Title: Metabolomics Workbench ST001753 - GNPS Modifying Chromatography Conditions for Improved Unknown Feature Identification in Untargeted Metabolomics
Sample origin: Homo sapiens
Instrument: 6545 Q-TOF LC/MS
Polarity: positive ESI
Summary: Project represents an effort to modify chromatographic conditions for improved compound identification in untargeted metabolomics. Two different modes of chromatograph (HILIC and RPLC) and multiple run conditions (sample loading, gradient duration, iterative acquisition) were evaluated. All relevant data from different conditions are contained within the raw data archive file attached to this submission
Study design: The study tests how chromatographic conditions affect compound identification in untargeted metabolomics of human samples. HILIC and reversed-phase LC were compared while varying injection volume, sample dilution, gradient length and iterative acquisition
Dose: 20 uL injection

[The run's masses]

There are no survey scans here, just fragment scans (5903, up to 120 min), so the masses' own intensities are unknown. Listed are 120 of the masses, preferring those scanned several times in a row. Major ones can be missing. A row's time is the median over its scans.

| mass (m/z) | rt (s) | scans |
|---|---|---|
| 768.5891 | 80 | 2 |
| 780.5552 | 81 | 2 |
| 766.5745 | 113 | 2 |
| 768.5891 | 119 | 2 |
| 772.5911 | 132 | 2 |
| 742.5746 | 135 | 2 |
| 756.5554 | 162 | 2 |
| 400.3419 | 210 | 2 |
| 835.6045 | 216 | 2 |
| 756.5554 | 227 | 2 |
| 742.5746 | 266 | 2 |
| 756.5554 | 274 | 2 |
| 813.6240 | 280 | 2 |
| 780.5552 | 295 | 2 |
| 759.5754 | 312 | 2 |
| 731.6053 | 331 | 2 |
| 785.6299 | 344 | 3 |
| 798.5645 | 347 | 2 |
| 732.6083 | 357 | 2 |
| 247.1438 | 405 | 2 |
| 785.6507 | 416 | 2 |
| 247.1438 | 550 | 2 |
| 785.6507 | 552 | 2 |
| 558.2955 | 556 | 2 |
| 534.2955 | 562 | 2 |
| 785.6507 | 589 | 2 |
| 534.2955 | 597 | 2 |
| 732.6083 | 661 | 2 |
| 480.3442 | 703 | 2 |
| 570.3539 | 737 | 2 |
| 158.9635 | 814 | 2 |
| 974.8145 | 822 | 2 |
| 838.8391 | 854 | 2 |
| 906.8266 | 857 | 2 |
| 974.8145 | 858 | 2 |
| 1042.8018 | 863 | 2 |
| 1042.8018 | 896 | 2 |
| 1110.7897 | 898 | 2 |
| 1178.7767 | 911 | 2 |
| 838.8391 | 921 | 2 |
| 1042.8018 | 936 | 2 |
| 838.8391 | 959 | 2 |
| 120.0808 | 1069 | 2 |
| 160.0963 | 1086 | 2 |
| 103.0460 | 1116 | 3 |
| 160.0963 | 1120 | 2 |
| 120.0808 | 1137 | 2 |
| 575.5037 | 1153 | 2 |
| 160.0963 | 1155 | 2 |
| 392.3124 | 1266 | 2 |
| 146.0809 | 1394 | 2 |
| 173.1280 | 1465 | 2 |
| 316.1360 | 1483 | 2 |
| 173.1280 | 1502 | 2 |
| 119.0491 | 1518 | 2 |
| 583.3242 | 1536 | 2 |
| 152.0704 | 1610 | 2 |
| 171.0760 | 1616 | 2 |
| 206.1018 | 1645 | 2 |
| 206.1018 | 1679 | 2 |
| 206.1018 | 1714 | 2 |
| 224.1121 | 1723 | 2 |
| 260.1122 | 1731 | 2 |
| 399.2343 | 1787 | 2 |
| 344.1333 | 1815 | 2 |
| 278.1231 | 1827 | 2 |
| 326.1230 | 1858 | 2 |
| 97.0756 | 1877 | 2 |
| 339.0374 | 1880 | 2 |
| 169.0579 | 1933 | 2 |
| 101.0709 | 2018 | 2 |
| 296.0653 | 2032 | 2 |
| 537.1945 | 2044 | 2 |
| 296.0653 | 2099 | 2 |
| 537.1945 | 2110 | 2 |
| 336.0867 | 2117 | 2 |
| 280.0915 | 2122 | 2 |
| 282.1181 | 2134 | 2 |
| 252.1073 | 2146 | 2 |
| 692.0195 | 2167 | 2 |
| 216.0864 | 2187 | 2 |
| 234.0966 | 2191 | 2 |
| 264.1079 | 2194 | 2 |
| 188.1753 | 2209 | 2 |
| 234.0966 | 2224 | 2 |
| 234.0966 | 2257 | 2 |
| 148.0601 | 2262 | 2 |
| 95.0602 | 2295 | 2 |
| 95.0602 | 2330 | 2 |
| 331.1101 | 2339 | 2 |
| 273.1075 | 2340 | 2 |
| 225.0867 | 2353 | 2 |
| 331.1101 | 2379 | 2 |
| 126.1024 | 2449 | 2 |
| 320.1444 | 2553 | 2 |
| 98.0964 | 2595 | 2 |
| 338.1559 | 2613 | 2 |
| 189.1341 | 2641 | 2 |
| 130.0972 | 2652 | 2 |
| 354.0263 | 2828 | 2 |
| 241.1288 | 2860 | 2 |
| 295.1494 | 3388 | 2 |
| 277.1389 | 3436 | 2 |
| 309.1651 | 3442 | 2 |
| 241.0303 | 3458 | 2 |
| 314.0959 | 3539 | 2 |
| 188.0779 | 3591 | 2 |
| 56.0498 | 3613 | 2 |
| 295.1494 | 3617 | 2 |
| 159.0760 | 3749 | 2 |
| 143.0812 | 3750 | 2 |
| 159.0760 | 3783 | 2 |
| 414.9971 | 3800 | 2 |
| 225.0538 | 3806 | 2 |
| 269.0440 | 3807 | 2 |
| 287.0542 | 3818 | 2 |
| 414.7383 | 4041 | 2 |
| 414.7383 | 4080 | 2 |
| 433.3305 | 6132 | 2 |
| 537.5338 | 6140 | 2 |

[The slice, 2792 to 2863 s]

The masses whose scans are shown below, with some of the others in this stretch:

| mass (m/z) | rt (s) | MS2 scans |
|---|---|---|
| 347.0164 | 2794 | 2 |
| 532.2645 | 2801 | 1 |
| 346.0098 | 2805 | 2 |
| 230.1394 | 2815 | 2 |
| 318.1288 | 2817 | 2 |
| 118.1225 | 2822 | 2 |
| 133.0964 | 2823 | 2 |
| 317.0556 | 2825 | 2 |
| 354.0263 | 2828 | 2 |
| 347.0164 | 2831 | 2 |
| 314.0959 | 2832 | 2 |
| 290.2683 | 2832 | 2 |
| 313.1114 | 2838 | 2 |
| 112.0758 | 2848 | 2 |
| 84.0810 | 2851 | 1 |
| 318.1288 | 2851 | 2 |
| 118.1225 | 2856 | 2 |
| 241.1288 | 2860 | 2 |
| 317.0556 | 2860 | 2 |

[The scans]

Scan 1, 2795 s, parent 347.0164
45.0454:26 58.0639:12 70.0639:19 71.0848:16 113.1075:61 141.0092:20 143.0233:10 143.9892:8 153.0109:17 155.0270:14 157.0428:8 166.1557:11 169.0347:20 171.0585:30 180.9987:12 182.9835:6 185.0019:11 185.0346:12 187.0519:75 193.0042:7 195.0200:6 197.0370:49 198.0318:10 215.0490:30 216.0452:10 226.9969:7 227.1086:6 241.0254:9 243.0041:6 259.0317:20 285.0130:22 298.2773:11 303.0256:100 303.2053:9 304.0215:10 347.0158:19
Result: Precursor loses CO2 to 303.0256. Low-mass fragments fit 113.1075 C6H13N2+, 71.0848 C5H11+.

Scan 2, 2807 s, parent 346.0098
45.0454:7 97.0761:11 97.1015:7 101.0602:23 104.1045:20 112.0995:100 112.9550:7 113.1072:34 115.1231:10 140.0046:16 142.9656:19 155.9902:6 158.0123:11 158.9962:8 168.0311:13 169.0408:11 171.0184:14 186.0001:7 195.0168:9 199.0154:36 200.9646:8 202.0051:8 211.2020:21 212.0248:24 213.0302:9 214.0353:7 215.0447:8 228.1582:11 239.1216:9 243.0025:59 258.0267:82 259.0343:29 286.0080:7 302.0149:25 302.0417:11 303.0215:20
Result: Low-mass fragments fit 115.1231 C6H15N2+, 113.1072 C6H13N2+, 101.0602 C5H9O2+, 97.1015 C7H13+, 97.0761 C5H9N2+.

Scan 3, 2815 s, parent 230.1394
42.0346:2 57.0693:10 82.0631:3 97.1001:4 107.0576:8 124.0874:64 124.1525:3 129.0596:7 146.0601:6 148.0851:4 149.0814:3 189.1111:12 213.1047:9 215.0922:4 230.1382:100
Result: Ion formula C12H16N5+; adduct and structure open. Class: Diazines. This scan alone may not settle the call.
Annotated peaks: m/z 57.0693 C4H9+ (C8H7N5 lost); m/z 97.1001 C7H13+ (C5H3N5 lost); m/z 124.0874 C6H10N3+ (C6H6N2 lost); m/z 149.0814 C7H9N4+ (C5H7N lost); m/z 230.1382 C12H16N5+ precursor

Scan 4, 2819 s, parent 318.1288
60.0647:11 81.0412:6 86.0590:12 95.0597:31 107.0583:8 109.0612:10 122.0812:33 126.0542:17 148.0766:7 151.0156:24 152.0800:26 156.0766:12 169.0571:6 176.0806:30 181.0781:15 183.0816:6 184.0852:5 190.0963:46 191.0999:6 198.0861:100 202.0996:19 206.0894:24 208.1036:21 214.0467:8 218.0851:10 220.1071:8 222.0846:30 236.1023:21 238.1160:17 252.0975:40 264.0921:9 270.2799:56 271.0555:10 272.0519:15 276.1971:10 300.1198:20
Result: Tentative composition C12H20N3O7+. This scan alone may not settle the call.
Annotated peaks: m/z 86.0590 C4H8NO+; m/z 95.0597 C5H7N2+; m/z 109.0612 C2H9N2O3+; m/z 122.0812 C4H12NO3+ (C8H8N2O4 lost); m/z 126.0542 C6H8NO2+ (C6H12N2O5 lost); m/z 148.0766 C9H10NO+ (C3H10N2O6 lost); m/z 156.0766 C6H10N3O2+ (C6H10O5 lost); m/z 176.0806 C9H10N3O+; m/z 190.0963 C10H12N3O+; m/z 198.0861 C8H12N3O3+ (C4H8O4 lost); m/z 214.0467 C7H8N3O5+ (C5H12O2 lost); m/z 220.1071 C11H14N3O2+; m/z 236.1023 C11H14N3O3+; m/z 252.0975 C11H14N3O4+; m/z 300.1198 C12H18N3O6+ (H2O lost)
Ranked candidates for C12H19N3O7 [M+H]+: <small>D</small>-Fructose-<small>L</small>-histidine, O=C(O)C(Cc1cnc[nH]1)NCC(=O)C(O)C(O)C(O)CO 12%; N-(1-Deoxy-1-fructosyl)histidine, O=C(O)C(Cc1c[nH]cn1)NCC1(O)OC(CO)C(O)C1O 4%; not listed 84%

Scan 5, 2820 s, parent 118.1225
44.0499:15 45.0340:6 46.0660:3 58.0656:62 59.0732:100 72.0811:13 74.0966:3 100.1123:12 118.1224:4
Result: Likely N,N-Diethylethanolamine, CCN(CC)CCO (C6H15NO, [M+H]+). Class: Organonitrogen compounds.
Annotated peaks: m/z 44.0499 C2H6N+ (C4H10O lost); m/z 45.0340 C2H5O+ (C4H11N lost); m/z 58.0656 C3H8N+ (C3H8O lost); m/z 72.0811 C4H10N+ (C2H6O lost); m/z 100.1123 C6H14N+ (H2O lost); m/z 118.1224 C6H16NO+ precursor
Ranked candidates for C6H15NO [M+H]+: N,N-Diethylethanolamine, CCN(CC)CCO 80%; not listed 20%

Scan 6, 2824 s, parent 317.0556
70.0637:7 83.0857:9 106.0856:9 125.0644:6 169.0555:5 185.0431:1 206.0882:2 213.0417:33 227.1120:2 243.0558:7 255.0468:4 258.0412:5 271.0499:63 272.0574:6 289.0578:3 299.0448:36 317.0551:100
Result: Precursor loses H2O to 299.0448, CH2O2 to 271.0499, C2H2O3 to 243.0558. Low-mass fragments fit 106.0856 C4H12NO2+, 83.0857 C6H11+. Tentative formulas, best first: C10H13N4O6S+, score 0.10.

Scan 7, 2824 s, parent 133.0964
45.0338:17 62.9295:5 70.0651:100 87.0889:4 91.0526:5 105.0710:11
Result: Ion C5H13N2O2+, likely [M+H]+ of C5H12N2O2; structure open. Class: Carboxylic acids and derivatives.
Annotated peaks: m/z 45.0338 C2H5O+ (C3H8N2O lost); m/z 70.0651 C4H8N+ (CH5NO2 lost)
Ranked candidates for C5H12N2O2 [M+H]+: Ornithine, NCCCC(N)C(=O)O 22%; 2-(1-aminoethylamino)propanoic acid, CC(N)NC(C)C(=O)O 12%; 2-(2-aminoethylamino)propanoic acid, CC(NCCN)C(=O)O 3%; not listed 63%

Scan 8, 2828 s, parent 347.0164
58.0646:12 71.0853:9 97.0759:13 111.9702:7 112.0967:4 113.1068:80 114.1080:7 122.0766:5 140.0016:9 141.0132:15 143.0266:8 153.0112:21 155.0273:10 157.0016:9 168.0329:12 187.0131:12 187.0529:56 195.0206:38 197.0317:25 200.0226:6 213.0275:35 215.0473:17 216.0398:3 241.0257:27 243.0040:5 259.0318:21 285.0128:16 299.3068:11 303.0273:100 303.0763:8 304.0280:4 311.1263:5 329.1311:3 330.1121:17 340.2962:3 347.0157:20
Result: Precursor loses CO2 to 303.0273. Low-mass fragments fit 113.1068 C6H13N2+, 97.0759 C5H9N2+, 71.0853 C5H11+, 58.0646 C3H8N+.

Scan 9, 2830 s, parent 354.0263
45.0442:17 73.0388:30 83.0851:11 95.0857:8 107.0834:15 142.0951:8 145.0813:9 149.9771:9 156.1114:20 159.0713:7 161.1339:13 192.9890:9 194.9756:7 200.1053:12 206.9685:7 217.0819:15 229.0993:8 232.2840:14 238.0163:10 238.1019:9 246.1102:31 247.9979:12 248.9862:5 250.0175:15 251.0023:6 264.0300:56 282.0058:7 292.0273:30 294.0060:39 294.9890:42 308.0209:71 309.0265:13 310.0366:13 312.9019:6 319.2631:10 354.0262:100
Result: Precursor loses CO2 to 310.0366, CH2O2 to 308.0209, C2H4O2 to 294.0060. Low-mass fragments fit 95.0857 C7H11+, 83.0851 C6H11+, 73.0388 C2H5N2O+.

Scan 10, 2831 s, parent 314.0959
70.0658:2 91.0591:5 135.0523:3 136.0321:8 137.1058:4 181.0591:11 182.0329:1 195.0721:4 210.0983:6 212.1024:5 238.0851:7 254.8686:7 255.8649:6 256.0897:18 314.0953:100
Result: Tentative composition C10H17N3NaO7+. This scan alone may not settle the call.
Annotated peaks: m/z 70.0658 C4H8N+; m/z 135.0523 C5H8N2NaO+ (C5H9NO6 lost); m/z 137.1058 C6H14N2Na+ (C4H3NO7 lost); m/z 181.0591 C6H10N2NaO3+ (C4H7NO4 lost); m/z 210.0983 C7H16NO6+ (C3HN2NaO lost); m/z 212.1024 C9H14N3O3+ (CH3NaO4 lost); m/z 256.0897 C8H15N3NaO5+ (C2H2O2 lost); m/z 314.0953 C10H17N3NaO7+ precursor

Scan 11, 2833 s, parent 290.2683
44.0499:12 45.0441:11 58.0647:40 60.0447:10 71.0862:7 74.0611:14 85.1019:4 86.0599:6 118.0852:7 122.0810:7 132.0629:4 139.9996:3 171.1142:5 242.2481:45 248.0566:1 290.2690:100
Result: [M+H]+ of C16H35NO3; a weak lead is N,N-bis(2-hydroxyethyl)dodecan-1-amine oxide, CCCCCCCCCCCC[N+]([O-])(CCO)CCO or something close to it. Class: Organonitrogen compounds.
Annotated peaks: m/z 44.0499 C2H6N+; m/z 58.0647 C3H8N+; m/z 60.0447 C2H6NO+; m/z 71.0862 C5H11+; m/z 74.0611 C3H8NO+; m/z 85.1019 C6H13+; m/z 86.0599 C4H8NO+; m/z 118.0852 C5H12NO2+ (C11H24O lost); m/z 122.0810 C4H12NO3+ (C12H24 lost); m/z 242.2481 C15H32NO+ (CH4O2 lost); m/z 290.2690 C16H36NO3+ precursor

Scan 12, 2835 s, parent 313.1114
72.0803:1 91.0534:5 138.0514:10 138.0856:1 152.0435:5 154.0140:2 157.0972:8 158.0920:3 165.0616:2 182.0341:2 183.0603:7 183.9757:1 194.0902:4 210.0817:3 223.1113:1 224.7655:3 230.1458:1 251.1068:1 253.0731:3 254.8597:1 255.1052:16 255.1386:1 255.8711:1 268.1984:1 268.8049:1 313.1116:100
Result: Tentative composition C10H18N4NaO6+.
Annotated peaks: m/z 72.0803 C4H10N+; m/z 91.0534 C7H7+; m/z 152.0435 C4H7N3NaO2+ (C6H11NO4 lost); m/z 154.0140 C6H4NO4+; m/z 157.0972 C7H13N2O2+ (C3H5N2NaO4 lost); m/z 158.0920 C6H12N3O2+ (C4H6NNaO4 lost); m/z 183.0603 C4H11N2O6+ (C6H7N2Na lost); m/z 194.0902 C7H13N3NaO2+ (C3H5NO4 lost); m/z 255.1052 C8H16N4NaO4+ (C2H2O2 lost); m/z 313.1116 C10H18N4NaO6+ precursor
Ranked candidates for C10H18N4O6 [M+Na]+: NC(=O)CN(CCN(CC(N)=O)CC(=O)O)CC(=O)O 21%; not listed 79%

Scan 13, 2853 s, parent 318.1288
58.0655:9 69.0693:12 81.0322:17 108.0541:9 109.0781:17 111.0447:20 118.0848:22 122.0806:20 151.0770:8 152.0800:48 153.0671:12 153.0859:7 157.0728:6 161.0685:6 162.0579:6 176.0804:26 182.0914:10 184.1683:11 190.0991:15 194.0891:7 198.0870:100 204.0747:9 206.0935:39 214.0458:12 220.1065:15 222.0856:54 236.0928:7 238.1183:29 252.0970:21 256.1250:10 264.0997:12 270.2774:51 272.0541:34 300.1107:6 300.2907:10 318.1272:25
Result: Ion C12H20N3O7+, likely [M+H]+ of C12H19N3O7; structure open. This scan alone may not settle the call.
Annotated peaks: m/z 58.0655 C3H8N+; m/z 69.0693 C5H9+; m/z 81.0322 C3H3N3+•; m/z 111.0447 C6H7O2+; m/z 122.0806 C4H12NO3+ (C8H8N2O4 lost); m/z 182.0914 C8H12N3O2+ (C4H8O5 lost); m/z 198.0870 C8H12N3O3+ (C4H8O4 lost); m/z 206.0935 C10H12N3O2+; m/z 214.0458 C7H8N3O5+ (C5H12O2 lost); m/z 220.1065 C11H14N3O2+; m/z 238.1183 C11H16N3O3+ (CH4O4 lost); m/z 252.0970 C11H14N3O4+; m/z 264.0997 C12H14N3O4+ (3 H2O lost); m/z 318.1272 C12H20N3O7+ precursor

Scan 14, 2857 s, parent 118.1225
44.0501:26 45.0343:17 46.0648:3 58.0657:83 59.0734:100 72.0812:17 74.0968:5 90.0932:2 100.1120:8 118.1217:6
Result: Likely N,N-Diethylethanolamine, CCN(CC)CCO (C6H15NO, [M+H]+). Class: Organonitrogen compounds.
Annotated peaks: m/z 44.0501 C2H6N+ (C4H10O lost); m/z 45.0343 C2H5O+ (C4H11N lost); m/z 58.0657 C3H8N+ (C3H8O lost); m/z 72.0812 C4H10N+ (C2H6O lost); m/z 74.0968 C4H12N+ (C2H4O lost); m/z 100.1120 C6H14N+ (H2O lost); m/z 118.1217 C6H16NO+ precursor
Ranked candidates for C6H15NO [M+H]+: N,N-Diethylethanolamine, CCN(CC)CCO 80%; not listed 20%

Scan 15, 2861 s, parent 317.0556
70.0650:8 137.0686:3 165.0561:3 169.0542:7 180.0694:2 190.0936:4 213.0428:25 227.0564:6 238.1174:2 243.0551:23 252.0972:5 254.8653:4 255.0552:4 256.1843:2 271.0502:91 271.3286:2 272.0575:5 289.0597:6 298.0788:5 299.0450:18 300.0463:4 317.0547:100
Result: Precursor loses H2O to 299.0450, CH2O2 to 271.0502, C2H2O3 to 243.0551. Low-mass fragments fit 70.0650 C4H8N+. Tentative formulas, best first: C10H13N4O6S+, score 0.17.

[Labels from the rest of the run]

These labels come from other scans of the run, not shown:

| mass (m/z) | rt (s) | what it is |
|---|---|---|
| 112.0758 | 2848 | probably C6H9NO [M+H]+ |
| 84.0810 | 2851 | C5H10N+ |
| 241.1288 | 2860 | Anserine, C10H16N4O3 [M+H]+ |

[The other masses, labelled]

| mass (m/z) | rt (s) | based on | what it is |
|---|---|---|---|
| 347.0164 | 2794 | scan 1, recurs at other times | unknown (perhaps background, or a peak's tail) |
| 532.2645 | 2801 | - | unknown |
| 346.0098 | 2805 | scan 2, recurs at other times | unknown (perhaps background, or a peak's tail) |
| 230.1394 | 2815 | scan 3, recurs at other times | probably C12H16N5+ (perhaps background, or a peak's tail) |
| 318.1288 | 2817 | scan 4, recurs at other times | tentatively C12H20N3O7+ (perhaps background, or a peak's tail) |
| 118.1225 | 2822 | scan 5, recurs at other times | likely N,N-Diethylethanolamine, C6H15NO [M+H]+, usually a lab contaminant (perhaps background, or a peak's tail) |
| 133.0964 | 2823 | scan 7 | probably C5H12N2O2 [M+H]+ |
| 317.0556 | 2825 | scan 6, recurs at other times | unknown (perhaps background, or a peak's tail) |
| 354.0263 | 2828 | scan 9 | unknown |
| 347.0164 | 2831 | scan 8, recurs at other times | unknown (perhaps background, or a peak's tail) |
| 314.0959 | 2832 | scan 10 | tentatively C10H17N3NaO7+ |
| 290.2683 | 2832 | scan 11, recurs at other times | tentatively N,N-bis(2-hydroxyethyl)dodecan-1-amine oxide or an isomer, C16H35NO3 [M+H]+, usually a lab contaminant (perhaps background, or a peak's tail) |
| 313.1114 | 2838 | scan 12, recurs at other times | tentatively C10H18N4NaO6+ (perhaps background, or a peak's tail) |
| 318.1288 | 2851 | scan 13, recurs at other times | probably C12H19N3O7 [M+H]+ (perhaps background, or a peak's tail) |
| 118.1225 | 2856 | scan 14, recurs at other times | likely N,N-Diethylethanolamine, C6H15NO [M+H]+, usually a lab contaminant (perhaps background, or a peak's tail) |
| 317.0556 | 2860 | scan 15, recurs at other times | unknown (perhaps background, or a peak's tail) |